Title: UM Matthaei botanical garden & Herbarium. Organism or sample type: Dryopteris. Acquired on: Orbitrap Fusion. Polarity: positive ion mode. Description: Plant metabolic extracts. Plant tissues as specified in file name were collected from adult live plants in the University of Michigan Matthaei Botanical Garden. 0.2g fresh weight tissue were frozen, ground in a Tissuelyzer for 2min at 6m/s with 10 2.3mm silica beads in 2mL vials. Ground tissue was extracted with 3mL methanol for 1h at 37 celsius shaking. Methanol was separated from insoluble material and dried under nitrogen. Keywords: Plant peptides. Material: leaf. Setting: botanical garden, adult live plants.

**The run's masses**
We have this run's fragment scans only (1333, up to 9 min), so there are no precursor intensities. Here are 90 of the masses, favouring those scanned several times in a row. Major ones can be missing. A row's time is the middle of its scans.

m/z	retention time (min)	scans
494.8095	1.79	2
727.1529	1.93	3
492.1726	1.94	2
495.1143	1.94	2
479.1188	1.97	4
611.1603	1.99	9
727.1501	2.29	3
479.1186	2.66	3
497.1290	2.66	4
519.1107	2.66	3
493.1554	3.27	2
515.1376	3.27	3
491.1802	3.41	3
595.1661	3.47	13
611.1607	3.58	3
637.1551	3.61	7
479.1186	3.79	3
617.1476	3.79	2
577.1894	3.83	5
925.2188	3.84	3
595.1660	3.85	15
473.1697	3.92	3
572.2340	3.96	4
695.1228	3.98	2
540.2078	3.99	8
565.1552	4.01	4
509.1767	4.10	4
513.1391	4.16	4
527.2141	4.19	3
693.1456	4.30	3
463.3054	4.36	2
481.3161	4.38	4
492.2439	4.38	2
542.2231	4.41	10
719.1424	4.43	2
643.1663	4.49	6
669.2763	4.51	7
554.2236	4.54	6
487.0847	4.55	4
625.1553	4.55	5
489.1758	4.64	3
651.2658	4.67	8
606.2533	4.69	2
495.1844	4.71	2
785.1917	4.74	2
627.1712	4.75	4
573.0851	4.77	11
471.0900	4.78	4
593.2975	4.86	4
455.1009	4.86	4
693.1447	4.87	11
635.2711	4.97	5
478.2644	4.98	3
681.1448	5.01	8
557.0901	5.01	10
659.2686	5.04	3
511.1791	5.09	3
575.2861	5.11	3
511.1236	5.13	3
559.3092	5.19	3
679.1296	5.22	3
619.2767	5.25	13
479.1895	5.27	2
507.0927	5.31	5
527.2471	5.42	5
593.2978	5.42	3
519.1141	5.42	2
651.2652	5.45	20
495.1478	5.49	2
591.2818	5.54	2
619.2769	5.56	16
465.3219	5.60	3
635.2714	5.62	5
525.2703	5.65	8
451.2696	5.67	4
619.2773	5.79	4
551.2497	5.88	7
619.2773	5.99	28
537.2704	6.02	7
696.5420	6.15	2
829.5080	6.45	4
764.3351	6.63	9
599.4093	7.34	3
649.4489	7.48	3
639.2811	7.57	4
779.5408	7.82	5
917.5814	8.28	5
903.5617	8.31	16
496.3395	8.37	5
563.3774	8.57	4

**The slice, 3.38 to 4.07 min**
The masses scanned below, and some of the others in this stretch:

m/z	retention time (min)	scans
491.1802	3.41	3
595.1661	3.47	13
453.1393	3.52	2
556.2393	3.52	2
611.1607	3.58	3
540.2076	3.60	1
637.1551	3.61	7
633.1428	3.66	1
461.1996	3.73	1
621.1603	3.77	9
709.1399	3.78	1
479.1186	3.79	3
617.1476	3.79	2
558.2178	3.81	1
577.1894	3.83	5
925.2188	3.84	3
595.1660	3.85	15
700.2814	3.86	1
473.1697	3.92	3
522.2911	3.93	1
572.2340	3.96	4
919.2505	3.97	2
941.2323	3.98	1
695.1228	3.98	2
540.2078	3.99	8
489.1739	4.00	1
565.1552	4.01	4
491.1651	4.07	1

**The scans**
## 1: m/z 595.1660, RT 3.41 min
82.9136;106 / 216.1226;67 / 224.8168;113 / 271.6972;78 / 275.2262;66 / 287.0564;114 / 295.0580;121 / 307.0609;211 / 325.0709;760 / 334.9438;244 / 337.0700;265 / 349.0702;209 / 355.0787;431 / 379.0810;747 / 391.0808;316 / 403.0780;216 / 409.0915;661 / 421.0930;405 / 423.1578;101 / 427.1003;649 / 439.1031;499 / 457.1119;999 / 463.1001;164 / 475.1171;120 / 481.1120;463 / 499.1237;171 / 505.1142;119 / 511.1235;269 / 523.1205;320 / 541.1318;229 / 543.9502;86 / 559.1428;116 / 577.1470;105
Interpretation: Putatively Vicenin 2 (C27H30O15, [M+H]+): O=c1cc(-c2ccc(O)cc2)oc2c(C3OC(CO)C(O)C(O)C3O)c(O)c(C3OC(CO)C(O)C(O)C3O)c(O)c12 Ambiguous: 5,7-dihydroxy-3-(4-hydroxyphenyl)-6,8-bis[3,4,5-trihydroxy-6-(hydroxymethyl)oxan-2-yl]chromen-4-one (O=c1c(-c2ccc(O)cc2)coc2c(C3OC(CO)C(O)C(O)C3O)c(O)c(C3OC(CO)C(O)C(O)C3O)c(O)c12) fits too.
Peak formulas, by exact mass: m/z 511.1235 C26H23O11+; m/z 505.1142 C27H21O10+; m/z 499.1237 C25H23O11+; m/z 481.1120 C25H21O10+; m/z 457.1119 C23H21O10+; m/z 337.0700 C19H13O6+; m/z 325.0709 C18H13O6+; m/z 307.0609 C18H11O5+

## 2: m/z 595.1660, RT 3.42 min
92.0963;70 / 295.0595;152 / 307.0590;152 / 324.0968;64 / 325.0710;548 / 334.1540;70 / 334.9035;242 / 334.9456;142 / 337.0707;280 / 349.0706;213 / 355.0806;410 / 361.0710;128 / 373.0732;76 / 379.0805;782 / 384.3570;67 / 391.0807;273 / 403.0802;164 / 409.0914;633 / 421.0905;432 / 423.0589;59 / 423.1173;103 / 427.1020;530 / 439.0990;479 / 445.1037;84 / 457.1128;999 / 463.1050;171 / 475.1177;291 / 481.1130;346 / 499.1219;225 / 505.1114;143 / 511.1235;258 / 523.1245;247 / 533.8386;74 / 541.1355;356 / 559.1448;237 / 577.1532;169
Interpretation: Vicenin 2, C27H30O15, [M+H]+, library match (level 2). SMILES O=c1cc(-c2ccc(O)cc2)oc2c(C3OC(CO)C(O)C(O)C3O)c(O)c(C3OC(CO)C(O)C(O)C3O)c(O)c12 The isomer 5,7-dihydroxy-3-(4-hydroxyphenyl)-6,8-bis[3,4,5-trihydroxy-6-(hydroxymethyl)oxan-2-yl]chromen-4-one (O=c1c(-c2ccc(O)cc2)coc2c(C3OC(CO)C(O)C(O)C3O)c(O)c(C3OC(CO)C(O)C(O)C3O)c(O)c12) fits about as well. Compound class: Flavonoids.
Peak formulas, by exact mass: m/z 559.1448 C27H27O13+ (loss of 2 H2O); m/z 541.1355 C27H25O12+ (loss of 3 H2O); m/z 523.1245 C27H23O11+; m/z 511.1235 C26H23O11+; m/z 481.1130 C25H21O10+; m/z 457.1128 C23H21O10+; m/z 427.1020 C22H19O9+; m/z 355.0806 C19H15O7+; m/z 337.0707 C19H13O6+; m/z 325.0710 C18H13O6+; m/z 295.0595 C17H11O5+

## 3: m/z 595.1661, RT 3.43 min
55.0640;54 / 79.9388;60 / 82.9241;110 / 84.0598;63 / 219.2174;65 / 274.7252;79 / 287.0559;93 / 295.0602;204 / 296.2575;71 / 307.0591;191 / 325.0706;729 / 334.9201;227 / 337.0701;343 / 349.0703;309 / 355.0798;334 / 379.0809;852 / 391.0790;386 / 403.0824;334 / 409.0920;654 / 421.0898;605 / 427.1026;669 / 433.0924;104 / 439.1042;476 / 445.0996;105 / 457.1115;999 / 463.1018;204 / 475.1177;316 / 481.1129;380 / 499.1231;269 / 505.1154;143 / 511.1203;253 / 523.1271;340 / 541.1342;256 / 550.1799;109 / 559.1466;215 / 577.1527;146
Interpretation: Neutral formula C27H30O15 ([M+H]+); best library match Vicenin 2, SMILES O=c1cc(-c2ccc(O)cc2)oc2c(C3OC(CO)C(O)C(O)C3O)c(O)c(C3OC(CO)C(O)C(O)C3O)c(O)c12. (Phenylpropanoids and polyketides > Flavonoids).
Peak formulas, by exact mass: m/z 541.1342 C27H25O12+ (loss of 3 H2O); m/z 499.1231 C25H23O11+; m/z 481.1129 C25H21O10+; m/z 463.1018 C25H19O9+; m/z 457.1115 C23H21O10+; m/z 433.0924 C24H17O8+; m/z 427.1026 C22H19O9+; m/z 337.0701 C19H13O6+; m/z 325.0706 C18H13O6+; m/z 295.0602 C17H11O5+; m/z 287.0559 C15H11O6+

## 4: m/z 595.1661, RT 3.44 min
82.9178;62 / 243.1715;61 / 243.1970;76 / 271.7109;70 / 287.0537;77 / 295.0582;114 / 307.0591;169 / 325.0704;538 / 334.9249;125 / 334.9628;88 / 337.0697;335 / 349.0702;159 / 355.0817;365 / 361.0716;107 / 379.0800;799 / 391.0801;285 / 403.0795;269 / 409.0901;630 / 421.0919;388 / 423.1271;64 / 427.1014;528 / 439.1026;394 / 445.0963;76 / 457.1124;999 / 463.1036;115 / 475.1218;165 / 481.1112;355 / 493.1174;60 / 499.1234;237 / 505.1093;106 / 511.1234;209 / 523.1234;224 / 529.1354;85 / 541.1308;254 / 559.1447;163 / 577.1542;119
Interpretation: Putatively Vicenin 2 (C27H30O15, [M+H]+): O=c1cc(-c2ccc(O)cc2)oc2c(C3OC(CO)C(O)C(O)C3O)c(O)c(C3OC(CO)C(O)C(O)C3O)c(O)c12 The isomer 5,7-dihydroxy-3-(4-hydroxyphenyl)-6,8-bis[3,4,5-trihydroxy-6-(hydroxymethyl)oxan-2-yl]chromen-4-one (O=c1c(-c2ccc(O)cc2)coc2c(C3OC(CO)C(O)C(O)C3O)c(O)c(C3OC(CO)C(O)C(O)C3O)c(O)c12) fits about as well.
Peak formulas, by exact mass: m/z 559.1447 C27H27O13+ (loss of 2 H2O); m/z 523.1234 C27H23O11+; m/z 511.1234 C26H23O11+; m/z 499.1234 C25H23O11+; m/z 493.1174 C19H25O15+; m/z 463.1036 C25H19O9+; m/z 457.1124 C23H21O10+; m/z 427.1014 C22H19O9+; m/z 355.0817 C19H15O7+; m/z 337.0697 C19H13O6+; m/z 325.0704 C18H13O6+; m/z 307.0591 C18H11O5+

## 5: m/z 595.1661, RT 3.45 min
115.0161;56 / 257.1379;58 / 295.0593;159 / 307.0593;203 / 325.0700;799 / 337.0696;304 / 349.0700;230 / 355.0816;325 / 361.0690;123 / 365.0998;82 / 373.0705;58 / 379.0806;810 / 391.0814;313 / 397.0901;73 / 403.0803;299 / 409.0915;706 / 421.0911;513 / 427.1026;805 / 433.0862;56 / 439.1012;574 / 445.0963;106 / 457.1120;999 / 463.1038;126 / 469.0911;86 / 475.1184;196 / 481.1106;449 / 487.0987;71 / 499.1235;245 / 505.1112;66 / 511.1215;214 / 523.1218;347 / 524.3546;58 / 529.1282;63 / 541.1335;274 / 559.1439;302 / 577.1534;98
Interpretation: Putatively Vicenin 2 (C27H30O15, [M+H]+): O=c1cc(-c2ccc(O)cc2)oc2c(C3OC(CO)C(O)C(O)C3O)c(O)c(C3OC(CO)C(O)C(O)C3O)c(O)c12.
Peak formulas, by exact mass: m/z 559.1439 C27H27O13+ (loss of 2 H2O); m/z 541.1335 C27H25O12+ (loss of 3 H2O); m/z 499.1235 C25H23O11+; m/z 457.1120 C23H21O10+; m/z 445.0963 C18H21O13+; m/z 427.1026 C22H19O9+; m/z 355.0816 C19H15O7+; m/z 337.0696 C19H13O6+; m/z 325.0700 C18H13O6+; m/z 307.0593 C18H11O5+; m/z 295.0593 C17H11O5+

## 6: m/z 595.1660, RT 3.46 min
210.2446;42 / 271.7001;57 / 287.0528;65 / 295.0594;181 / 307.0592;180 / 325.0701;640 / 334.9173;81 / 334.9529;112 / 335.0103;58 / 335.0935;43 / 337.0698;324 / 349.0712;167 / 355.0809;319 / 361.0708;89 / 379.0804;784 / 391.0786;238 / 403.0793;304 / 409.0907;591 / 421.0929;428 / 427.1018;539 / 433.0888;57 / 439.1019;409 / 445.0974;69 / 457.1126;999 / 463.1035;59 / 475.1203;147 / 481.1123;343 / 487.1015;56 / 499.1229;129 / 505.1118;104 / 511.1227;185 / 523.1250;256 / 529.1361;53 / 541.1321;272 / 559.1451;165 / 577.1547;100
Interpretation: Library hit: Vicenin 2; C27H30O15; [M+H]+; O=c1cc(-c2ccc(O)cc2)oc2c(C3OC(CO)C(O)C(O)C3O)c(O)c(C3OC(CO)C(O)C(O)C3O)c(O)c12.
Peak formulas, by exact mass: m/z 559.1451 C27H27O13+ (loss of 2 H2O); m/z 523.1250 C27H23O11+; m/z 511.1227 C26H23O11+; m/z 505.1118 C27H21O10+; m/z 499.1229 C25H23O11+; m/z 481.1123 C25H21O10+; m/z 463.1035 C25H19O9+; m/z 457.1126 C23H21O10+; m/z 445.0974 C18H21O13+; m/z 427.1018 C22H19O9+; m/z 355.0809 C19H15O7+; m/z 337.0698 C19H13O6+; m/z 325.0701 C18H13O6+; m/z 307.0592 C18H11O5+; m/z 295.0594 C17H11O5+

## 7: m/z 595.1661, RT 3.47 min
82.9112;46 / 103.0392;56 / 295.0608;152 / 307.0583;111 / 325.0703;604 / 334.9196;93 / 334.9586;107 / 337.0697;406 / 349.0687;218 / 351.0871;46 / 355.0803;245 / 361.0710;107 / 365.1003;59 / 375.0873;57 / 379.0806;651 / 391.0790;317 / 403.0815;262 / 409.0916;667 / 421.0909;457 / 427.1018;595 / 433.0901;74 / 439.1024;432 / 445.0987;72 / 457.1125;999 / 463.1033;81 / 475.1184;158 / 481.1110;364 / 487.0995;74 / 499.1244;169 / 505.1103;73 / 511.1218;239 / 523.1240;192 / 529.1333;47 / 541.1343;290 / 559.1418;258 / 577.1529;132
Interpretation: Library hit: Vicenin 2; C27H30O15; [M+H]+; O=c1cc(-c2ccc(O)cc2)oc2c(C3OC(CO)C(O)C(O)C3O)c(O)c(C3OC(CO)C(O)C(O)C3O)c(O)c12.
Peak formulas, by exact mass: m/z 541.1343 C27H25O12+ (loss of 3 H2O); m/z 523.1240 C27H23O11+; m/z 499.1244 C25H23O11+; m/z 463.1033 C25H19O9+; m/z 457.1125 C23H21O10+; m/z 445.0987 C18H21O13+; m/z 427.1018 C22H19O9+; m/z 355.0803 C19H15O7+; m/z 337.0697 C19H13O6+; m/z 325.0703 C18H13O6+; m/z 295.0608 C17H11O5+

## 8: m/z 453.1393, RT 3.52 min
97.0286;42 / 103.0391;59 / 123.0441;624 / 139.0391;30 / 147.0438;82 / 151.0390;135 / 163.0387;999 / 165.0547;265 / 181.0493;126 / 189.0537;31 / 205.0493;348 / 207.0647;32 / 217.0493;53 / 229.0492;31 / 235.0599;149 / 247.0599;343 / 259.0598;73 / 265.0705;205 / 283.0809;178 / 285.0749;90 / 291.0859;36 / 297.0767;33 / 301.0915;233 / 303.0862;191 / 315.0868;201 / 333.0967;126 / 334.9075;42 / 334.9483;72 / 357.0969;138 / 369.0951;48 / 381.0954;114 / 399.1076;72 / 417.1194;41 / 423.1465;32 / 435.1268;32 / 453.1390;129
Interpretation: [M+H]+ of C21H24O11; a weak lead is Catechin 6-C-glucoside, OCC1OC(c2c(O)cc3c(c2O)CC(O)C(c2ccc(O)c(O)c2)O3)C(O)C(O)C1O or something close to it. Class: Flavonoids.
Peak formulas, by exact mass: m/z 453.1390 C21H25O11+ (precursor); m/z 399.1076 C21H19O8+ (loss of 3 H2O); m/z 357.0969 C19H17O7+; m/z 333.0967 C17H17O7+; m/z 315.0868 C17H15O6+; m/z 303.0862 C16H15O6+; m/z 301.0915 C13H17O8+; m/z 285.0749 C16H13O5+; m/z 283.0809 C13H15O7+; m/z 265.0705 C13H13O6+; m/z 259.0598 C14H11O5+; m/z 247.0599 C13H11O5+; m/z 235.0599 C12H11O5+; m/z 217.0493 C12H9O4+; m/z 205.0493 C11H9O4+; m/z 181.0493 C9H9O4+; m/z 165.0547 C9H9O3+; m/z 163.0387 C9H7O3+; m/z 151.0390 C8H7O3+; m/z 147.0438 C9H7O2+; m/z 123.0441 C7H7O2+; m/z 103.0391 C4H7O3+; m/z 97.0286 C5H5O2+
Chance of each structure for C21H24O11 [M+H]+: Catechin 6-C-glucoside, OCC1OC(c2c(O)cc3c(c2O)CC(O)C(c2ccc(O)c(O)c2)O3)C(O)C(O)C1O 0.21; epicatechin 8-C-beta-D-glucopyranoside, OCC1OC(c2c(O)cc(O)c3c2OC(c2ccc(O)c(O)c2)C(O)C3)C(O)C(O)C1O 0.05; something else 0.74

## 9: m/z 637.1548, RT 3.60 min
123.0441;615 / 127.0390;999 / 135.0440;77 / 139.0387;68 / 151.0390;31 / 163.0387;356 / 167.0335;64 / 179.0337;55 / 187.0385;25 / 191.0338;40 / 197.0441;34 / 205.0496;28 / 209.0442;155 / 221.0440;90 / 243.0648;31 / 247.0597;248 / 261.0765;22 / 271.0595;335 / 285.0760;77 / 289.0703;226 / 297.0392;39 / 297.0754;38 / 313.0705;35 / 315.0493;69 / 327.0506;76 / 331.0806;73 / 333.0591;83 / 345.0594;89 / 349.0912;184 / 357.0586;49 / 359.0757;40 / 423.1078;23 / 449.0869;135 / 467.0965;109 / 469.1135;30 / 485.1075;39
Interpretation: [M+H]+ of C32H28O14, probably O=C(O)CC1c2c(O)cc(O)c(C3c4c(O)cc(O)cc4OC(c4ccc(O)c(O)c4)C3O)c2OC(c2ccc(O)c(O)c2)C1O. Class: Flavonoids.
Peak formulas, by exact mass: m/z 467.0965 C24H19O10+; m/z 449.0869 C24H17O9+; m/z 349.0912 C17H17O8+; m/z 331.0806 C17H15O7+; m/z 327.0506 C17H11O7+; m/z 315.0493 C16H11O7+; m/z 289.0703 C15H13O6+; m/z 285.0760 C16H13O5+; m/z 271.0595 C15H11O5+; m/z 247.0597 C13H11O5+; m/z 221.0440 C11H9O5+; m/z 209.0442 C10H9O5+; m/z 179.0337 C9H7O4+; m/z 167.0335 C8H7O4+; m/z 163.0387 C9H7O3+; m/z 139.0387 C7H7O3+; m/z 135.0440 C8H7O2+; m/z 127.0390 C6H7O3+; m/z 123.0441 C7H7O2+
Chance of each structure for C32H28O14 [M+H]+: O=C(O)CC1c2c(O)cc(O)c(C3c4c(O)cc(O)cc4OC(c4ccc(O)c(O)c4)C3O)c2OC(c2ccc(O)c(O)c2)C1O 0.73; something else 0.27

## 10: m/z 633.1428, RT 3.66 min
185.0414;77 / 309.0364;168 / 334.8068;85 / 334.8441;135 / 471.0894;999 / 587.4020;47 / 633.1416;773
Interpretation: [M+Na]+ of C27H30O16; probably kaempferol 3,7-di-O-glucoside, O=c1c(OC2OC(CO)C(O)C(O)C2O)c(-c2ccc(O)cc2)oc2cc(OC3OC(CO)C(O)C(O)C3O)cc(O)c12 or a near isomer. Class: Flavonoids.
Peak formulas, by exact mass: m/z 633.1416 C27H30NaO16+ (precursor); m/z 471.0894 C21H20NaO11+; m/z 309.0364 C15H10NaO6+; m/z 185.0414 C6H10NaO5+
Chance of each structure for C27H30O16 [M+Na]+: kaempferol 3,7-di-O-glucoside, O=c1c(OC2OC(CO)C(O)C(O)C2O)c(-c2ccc(O)cc2)oc2cc(OC3OC(CO)C(O)C(O)C3O)cc(O)c12 0.16; Cyanidin-3,5-di-O-glucoside, [O-]c1cc(-c2[o+]c3cc(O)cc(OC4OC(CO)C(O)C(O)C4O)c3cc2OC2OC(CO)C(O)C(O)C2O)ccc1O 0.10; something else 0.74

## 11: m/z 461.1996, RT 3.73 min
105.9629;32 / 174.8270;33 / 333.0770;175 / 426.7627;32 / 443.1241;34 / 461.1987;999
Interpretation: Best ion formula, uncertain: C19H34NaO11+. This scan alone may not settle the call.

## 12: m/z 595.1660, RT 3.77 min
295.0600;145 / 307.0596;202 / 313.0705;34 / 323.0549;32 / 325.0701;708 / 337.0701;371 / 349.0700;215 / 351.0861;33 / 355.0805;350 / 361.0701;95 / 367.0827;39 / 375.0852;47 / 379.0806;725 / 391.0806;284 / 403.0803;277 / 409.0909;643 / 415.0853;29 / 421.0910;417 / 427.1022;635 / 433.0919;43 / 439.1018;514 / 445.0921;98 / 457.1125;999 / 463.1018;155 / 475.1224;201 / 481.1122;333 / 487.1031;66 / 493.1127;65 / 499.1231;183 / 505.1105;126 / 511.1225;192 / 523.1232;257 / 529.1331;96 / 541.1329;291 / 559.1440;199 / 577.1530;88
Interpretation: [M+H]+ of Vicenin 2 (C27H30O15); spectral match. O=c1cc(-c2ccc(O)cc2)oc2c(C3OC(CO)C(O)C(O)C3O)c(O)c(C3OC(CO)C(O)C(O)C3O)c(O)c12.
Peak formulas, by exact mass: m/z 559.1440 C27H27O13+ (loss of 2 H2O); m/z 541.1329 C27H25O12+ (loss of 3 H2O); m/z 523.1232 C27H23O11+; m/z 511.1225 C26H23O11+; m/z 499.1231 C25H23O11+; m/z 493.1127 C26H21O10+; m/z 481.1122 C25H21O10+; m/z 463.1018 C25H19O9+; m/z 457.1125 C23H21O10+; m/z 445.0921 C25H17O8+; m/z 433.0919 C24H17O8+; m/z 427.1022 C22H19O9+; m/z 355.0805 C19H15O7+; m/z 337.0701 C19H13O6+; m/z 325.0701 C18H13O6+; m/z 313.0705 C17H13O6+; m/z 307.0596 C18H11O5+; m/z 295.0600 C17H11O5+

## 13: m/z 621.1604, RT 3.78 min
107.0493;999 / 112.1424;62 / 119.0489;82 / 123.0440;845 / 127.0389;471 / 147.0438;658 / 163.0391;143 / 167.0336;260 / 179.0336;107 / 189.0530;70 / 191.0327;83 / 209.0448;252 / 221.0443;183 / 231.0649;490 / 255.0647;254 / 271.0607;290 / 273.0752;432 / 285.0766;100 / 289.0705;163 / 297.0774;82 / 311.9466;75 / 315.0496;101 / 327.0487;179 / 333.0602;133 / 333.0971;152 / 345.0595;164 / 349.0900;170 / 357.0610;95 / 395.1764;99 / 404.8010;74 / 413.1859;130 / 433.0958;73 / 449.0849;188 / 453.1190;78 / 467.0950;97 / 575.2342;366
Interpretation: Ion C32H29O13+, likely [M+H]+ of C32H28O13; structure open. Class: Flavonoids.
Peak formulas, by exact mass: m/z 453.1190 C24H21O9+; m/z 357.0610 C18H13O8+; m/z 345.0595 C17H13O8+; m/z 333.0971 C17H17O7+; m/z 333.0602 C16H13O8+; m/z 315.0496 C16H11O7+; m/z 289.0705 C15H13O6+; m/z 285.0766 C16H13O5+; m/z 273.0752 C15H13O5+; m/z 271.0607 C15H11O5+; m/z 255.0647 C15H11O4+; m/z 231.0649 C13H11O4+; m/z 221.0443 C11H9O5+; m/z 209.0448 C10H9O5+; m/z 179.0336 C9H7O4+; m/z 167.0336 C8H7O4+; m/z 163.0391 C9H7O3+; m/z 147.0438 C9H7O2+; m/z 127.0389 C6H7O3+; m/z 123.0440 C7H7O2+; m/z 119.0489 C8H7O+; m/z 107.0493 C7H7O+
Chance of each structure for C32H28O13 [M+H]+: O=C(O)CC1c2c(O)cc(O)c(C3c4c(O)cc(O)cc4OC(c4ccc(O)cc4)C3O)c2OC(c2ccc(O)c(O)c2)C1O (in silico) 0.15; something else 0.85

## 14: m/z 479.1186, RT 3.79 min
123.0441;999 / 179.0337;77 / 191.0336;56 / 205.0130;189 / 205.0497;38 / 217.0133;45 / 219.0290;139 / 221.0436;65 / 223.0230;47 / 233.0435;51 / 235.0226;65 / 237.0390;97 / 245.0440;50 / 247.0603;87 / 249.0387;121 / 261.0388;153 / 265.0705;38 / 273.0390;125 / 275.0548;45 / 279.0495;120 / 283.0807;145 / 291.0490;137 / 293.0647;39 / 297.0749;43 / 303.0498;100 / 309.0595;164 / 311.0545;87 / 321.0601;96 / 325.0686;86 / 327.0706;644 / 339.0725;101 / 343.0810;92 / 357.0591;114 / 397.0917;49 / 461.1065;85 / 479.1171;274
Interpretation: Ion formula C22H23O12+; adduct and structure open.
Peak formulas, by exact mass: m/z 479.1171 C22H23O12+ (precursor); m/z 461.1065 C22H21O11+ (loss of H2O); m/z 397.0917 C21H17O8+; m/z 343.0810 C18H15O7+; m/z 327.0706 C14H15O9+; m/z 321.0601 C15H13O8+; m/z 311.0545 C17H11O6+; m/z 309.0595 C14H13O8+; m/z 303.0498 C15H11O7+; m/z 297.0749 C17H13O5+; m/z 291.0490 C14H11O7+; m/z 283.0807 C13H15O7+; m/z 279.0495 C13H11O7+; m/z 275.0548 C14H11O6+; m/z 273.0390 C14H9O6+; m/z 261.0388 C13H9O6+; m/z 249.0387 C12H9O6+; m/z 247.0603 C13H11O5+; m/z 245.0440 C13H9O5+; m/z 237.0390 C11H9O6+; m/z 233.0435 C12H9O5+; m/z 223.0230 C10H7O6+; m/z 221.0436 C11H9O5+; m/z 219.0290 C11H7O5+; m/z 191.0336 C10H7O4+; m/z 179.0337 C9H7O4+; m/z 123.0441 C7H7O2+

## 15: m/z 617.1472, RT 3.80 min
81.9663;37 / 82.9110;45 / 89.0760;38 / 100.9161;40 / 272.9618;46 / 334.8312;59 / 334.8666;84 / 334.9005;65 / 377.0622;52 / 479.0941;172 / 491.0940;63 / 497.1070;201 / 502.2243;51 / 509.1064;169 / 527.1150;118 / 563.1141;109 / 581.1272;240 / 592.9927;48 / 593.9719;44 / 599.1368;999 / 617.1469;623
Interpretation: Comes out with scan 12, and the two masses fit one molecule, C27H30O15, as [M+H]+ there and [M+Na]+ here. [M+Na]+ of C27H30O15, probably Vicenin 2, O=c1cc(-c2ccc(O)cc2)oc2c(C3OC(CO)C(O)C(O)C3O)c(O)c(C3OC(CO)C(O)C(O)C3O)c(O)c12.
Peak formulas, by exact mass: m/z 617.1469 C27H30NaO15+ (precursor); m/z 599.1368 C27H28NaO14+ (loss of H2O); m/z 527.1150 C24H24NaO12+ (loss of C3H6O3); m/z 497.1070 C25H21O11+; m/z 479.0941 C23H20NaO10+; m/z 377.0622 C19H14NaO7+
Chance of each structure for C27H30O15 [M+Na]+: Vicenin 2, O=c1cc(-c2ccc(O)cc2)oc2c(C3OC(CO)C(O)C(O)C3O)c(O)c(C3OC(CO)C(O)C(O)C3O)c(O)c12 0.81; O=c1c(-c2ccc(O)cc2)coc2c(C3OC(CO)C(O)C(O)C3O)c(O)c(C3OC(CO)C(O)C(O)C3O)c(O)c12 0.04; something else 0.15

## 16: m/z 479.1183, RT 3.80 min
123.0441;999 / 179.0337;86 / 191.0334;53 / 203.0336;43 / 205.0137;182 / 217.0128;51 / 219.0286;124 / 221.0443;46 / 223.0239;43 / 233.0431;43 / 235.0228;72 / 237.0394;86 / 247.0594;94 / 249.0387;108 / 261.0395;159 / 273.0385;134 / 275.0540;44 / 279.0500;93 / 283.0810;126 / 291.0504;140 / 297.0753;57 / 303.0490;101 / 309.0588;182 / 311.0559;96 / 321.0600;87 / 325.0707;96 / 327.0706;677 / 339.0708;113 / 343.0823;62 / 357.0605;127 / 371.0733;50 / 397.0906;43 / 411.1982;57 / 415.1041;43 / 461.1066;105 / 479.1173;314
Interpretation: Ion formula C22H23O12+; adduct and structure open.
Peak formulas, by exact mass: m/z 479.1173 C22H23O12+ (precursor); m/z 461.1066 C22H21O11+ (loss of H2O); m/z 397.0906 C21H17O8+; m/z 357.0605 C18H13O8+; m/z 339.0708 C15H15O9+; m/z 327.0706 C14H15O9+; m/z 325.0707 C18H13O6+; m/z 321.0600 C15H13O8+; m/z 311.0559 C17H11O6+; m/z 303.0490 C15H11O7+; m/z 297.0753 C17H13O5+; m/z 291.0504 C14H11O7+; m/z 283.0810 C13H15O7+; m/z 279.0500 C13H11O7+; m/z 275.0540 C14H11O6+; m/z 273.0385 C14H9O6+; m/z 261.0395 C13H9O6+; m/z 249.0387 C12H9O6+; m/z 247.0594 C13H11O5+; m/z 237.0394 C11H9O6+; m/z 235.0228 C11H7O6+; m/z 223.0239 C10H7O6+; m/z 221.0443 C11H9O5+; m/z 219.0286 C11H7O5+; m/z 203.0336 C11H7O4+; m/z 191.0334 C10H7O4+; m/z 179.0337 C9H7O4+; m/z 123.0441 C7H7O2+

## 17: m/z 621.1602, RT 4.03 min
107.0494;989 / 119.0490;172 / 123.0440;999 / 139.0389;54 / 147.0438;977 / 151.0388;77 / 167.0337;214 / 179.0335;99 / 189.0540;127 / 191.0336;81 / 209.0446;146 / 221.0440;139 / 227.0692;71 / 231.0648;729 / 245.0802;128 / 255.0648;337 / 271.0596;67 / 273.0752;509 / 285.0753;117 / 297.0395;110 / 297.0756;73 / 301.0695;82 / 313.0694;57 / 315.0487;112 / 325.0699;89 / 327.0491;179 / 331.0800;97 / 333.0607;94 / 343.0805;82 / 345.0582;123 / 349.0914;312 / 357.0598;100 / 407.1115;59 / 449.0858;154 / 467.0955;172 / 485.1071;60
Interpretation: Ion C32H29O13+, likely [M+H]+ of C32H28O13; structure open. Class: Flavonoids.
Peak formulas, by exact mass: m/z 485.1071 C24H21O11+; m/z 449.0858 C24H17O9+; m/z 407.1115 C23H19O7+; m/z 357.0598 C18H13O8+; m/z 349.0914 C17H17O8+; m/z 343.0805 C18H15O7+; m/z 333.0607 C16H13O8+; m/z 327.0491 C17H11O7+; m/z 325.0699 C18H13O6+; m/z 297.0756 C17H13O5+; m/z 297.0395 C16H9O6+; m/z 285.0753 C16H13O5+; m/z 273.0752 C15H13O5+; m/z 271.0596 C15H11O5+; m/z 255.0648 C15H11O4+; m/z 245.0802 C14H13O4+; m/z 231.0648 C13H11O4+; m/z 221.0440 C11H9O5+; m/z 209.0446 C10H9O5+; m/z 191.0336 C10H7O4+; m/z 189.0540 C11H9O3+; m/z 179.0335 C9H7O4+; m/z 167.0337 C8H7O4+; m/z 151.0388 C8H7O3+; m/z 147.0438 C9H7O2+; m/z 139.0389 C7H7O3+; m/z 123.0440 C7H7O2+; m/z 119.0490 C8H7O+; m/z 107.0494 C7H7O+
Chance of each structure for C32H28O13 [M+H]+: O=C(O)CC1c2c(O)cc(O)c(C3c4c(O)cc(O)cc4OC(c4ccc(O)cc4)C3O)c2OC(c2ccc(O)c(O)c2)C1O (in silico) 0.15; something else 0.85

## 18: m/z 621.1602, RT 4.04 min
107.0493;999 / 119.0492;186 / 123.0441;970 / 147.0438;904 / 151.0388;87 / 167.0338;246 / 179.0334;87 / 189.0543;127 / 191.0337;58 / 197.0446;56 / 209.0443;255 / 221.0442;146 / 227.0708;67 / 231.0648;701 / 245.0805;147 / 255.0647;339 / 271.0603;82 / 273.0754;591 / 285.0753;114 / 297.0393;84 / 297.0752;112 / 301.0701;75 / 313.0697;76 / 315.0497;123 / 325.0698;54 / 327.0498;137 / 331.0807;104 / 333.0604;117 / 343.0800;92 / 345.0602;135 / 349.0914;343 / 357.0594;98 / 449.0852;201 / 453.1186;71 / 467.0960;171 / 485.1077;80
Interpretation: Ion C32H29O13+, likely [M+H]+ of C32H28O13; structure open. Class: Flavonoids.
Peak formulas, by exact mass: m/z 485.1077 C24H21O11+; m/z 467.0960 C24H19O10+; m/z 453.1186 C24H21O9+; m/z 349.0914 C17H17O8+; m/z 345.0602 C17H13O8+; m/z 333.0604 C16H13O8+; m/z 331.0807 C17H15O7+; m/z 327.0498 C17H11O7+; m/z 325.0698 C18H13O6+; m/z 315.0497 C16H11O7+; m/z 313.0697 C17H13O6+; m/z 301.0701 C16H13O6+; m/z 297.0752 C17H13O5+; m/z 297.0393 C16H9O6+; m/z 285.0753 C16H13O5+; m/z 273.0754 C15H13O5+; m/z 271.0603 C15H11O5+; m/z 255.0647 C15H11O4+; m/z 245.0805 C14H13O4+; m/z 231.0648 C13H11O4+; m/z 227.0708 C14H11O3+; m/z 221.0442 C11H9O5+; m/z 209.0443 C10H9O5+; m/z 197.0446 C9H9O5+; m/z 191.0337 C10H7O4+; m/z 189.0543 C11H9O3+; m/z 179.0334 C9H7O4+; m/z 167.0338 C8H7O4+; m/z 151.0388 C8H7O3+; m/z 147.0438 C9H7O2+; m/z 123.0441 C7H7O2+; m/z 119.0492 C8H7O+; m/z 107.0493 C7H7O+
Chance of each structure for C32H28O13 [M+H]+: O=C(O)CC1c2c(O)cc(O)c(C3c4c(O)cc(O)cc4OC(c4ccc(O)cc4)C3O)c2OC(c2ccc(O)c(O)c2)C1O (in silico) 0.15; something else 0.85

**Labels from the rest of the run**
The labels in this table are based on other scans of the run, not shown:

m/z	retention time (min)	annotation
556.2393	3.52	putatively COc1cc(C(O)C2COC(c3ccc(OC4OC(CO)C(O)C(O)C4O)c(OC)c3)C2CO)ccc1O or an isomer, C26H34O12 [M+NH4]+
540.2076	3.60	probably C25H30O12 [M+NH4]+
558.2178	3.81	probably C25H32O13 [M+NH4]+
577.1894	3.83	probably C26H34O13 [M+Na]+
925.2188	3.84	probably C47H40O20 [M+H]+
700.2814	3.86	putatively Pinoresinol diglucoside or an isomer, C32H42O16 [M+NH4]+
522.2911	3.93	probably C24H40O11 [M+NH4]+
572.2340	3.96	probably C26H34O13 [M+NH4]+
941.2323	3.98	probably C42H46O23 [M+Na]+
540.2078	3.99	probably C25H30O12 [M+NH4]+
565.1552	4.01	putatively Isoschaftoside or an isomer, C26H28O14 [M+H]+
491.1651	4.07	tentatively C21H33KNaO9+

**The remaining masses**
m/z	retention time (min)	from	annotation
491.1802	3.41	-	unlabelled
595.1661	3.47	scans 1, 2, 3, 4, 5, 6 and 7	putatively Vicenin 2 or an isomer, C27H30O15 [M+H]+
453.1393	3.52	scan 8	tentatively Catechin 6-C-glucoside or an isomer, C21H24O11 [M+H]+
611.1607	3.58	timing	probably [M+H]+ of the molecule that gives 633.1428 (likely kaempferol 3,7-di-O-glucoside or an isomer)
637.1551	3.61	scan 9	likely O=C(O)CC1c2c(O)cc(O)c(C3c4c(O)cc(O)cc4OC(c4ccc(O)c(O)c4)C3O)c2OC(c2ccc(O)c(O)c2)C1O, C32H28O14 [M+H]+
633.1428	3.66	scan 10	likely kaempferol 3,7-di-O-glucoside or an isomer, C27H30O16 [M+Na]+
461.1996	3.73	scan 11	tentatively C19H34NaO11+
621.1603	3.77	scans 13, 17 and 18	probably C32H28O13 [M+H]+
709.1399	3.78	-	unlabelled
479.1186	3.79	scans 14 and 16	C22H23O12+
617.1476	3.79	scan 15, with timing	probably [M+Na]+ of the molecule that gives 595.1660 (putatively Vicenin 2)
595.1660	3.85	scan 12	putatively Vicenin 2, C27H30O15 [M+H]+
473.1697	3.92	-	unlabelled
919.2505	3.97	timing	probably [M+H]+ of the molecule that gives 941.2323 (C42H46O23)
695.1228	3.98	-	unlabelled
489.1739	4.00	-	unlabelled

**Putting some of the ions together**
- At 3.66 min, 2 masses probably come from one molecule, likely kaempferol 3,7-di-O-glucoside or an isomer (C27H30O16): 633.1428 [M+Na]+ and 611.1607 [M+H]+.
- At 3.85 min, 2 masses probably come from one molecule, putatively Vicenin 2 (C27H30O15): 595.1660 [M+H]+ and 617.1476 [M+Na]+.
- At 3.98 min, 2 masses probably come from one molecule, C42H46O23: 941.2323 [M+Na]+ and 919.2505 [M+H]+.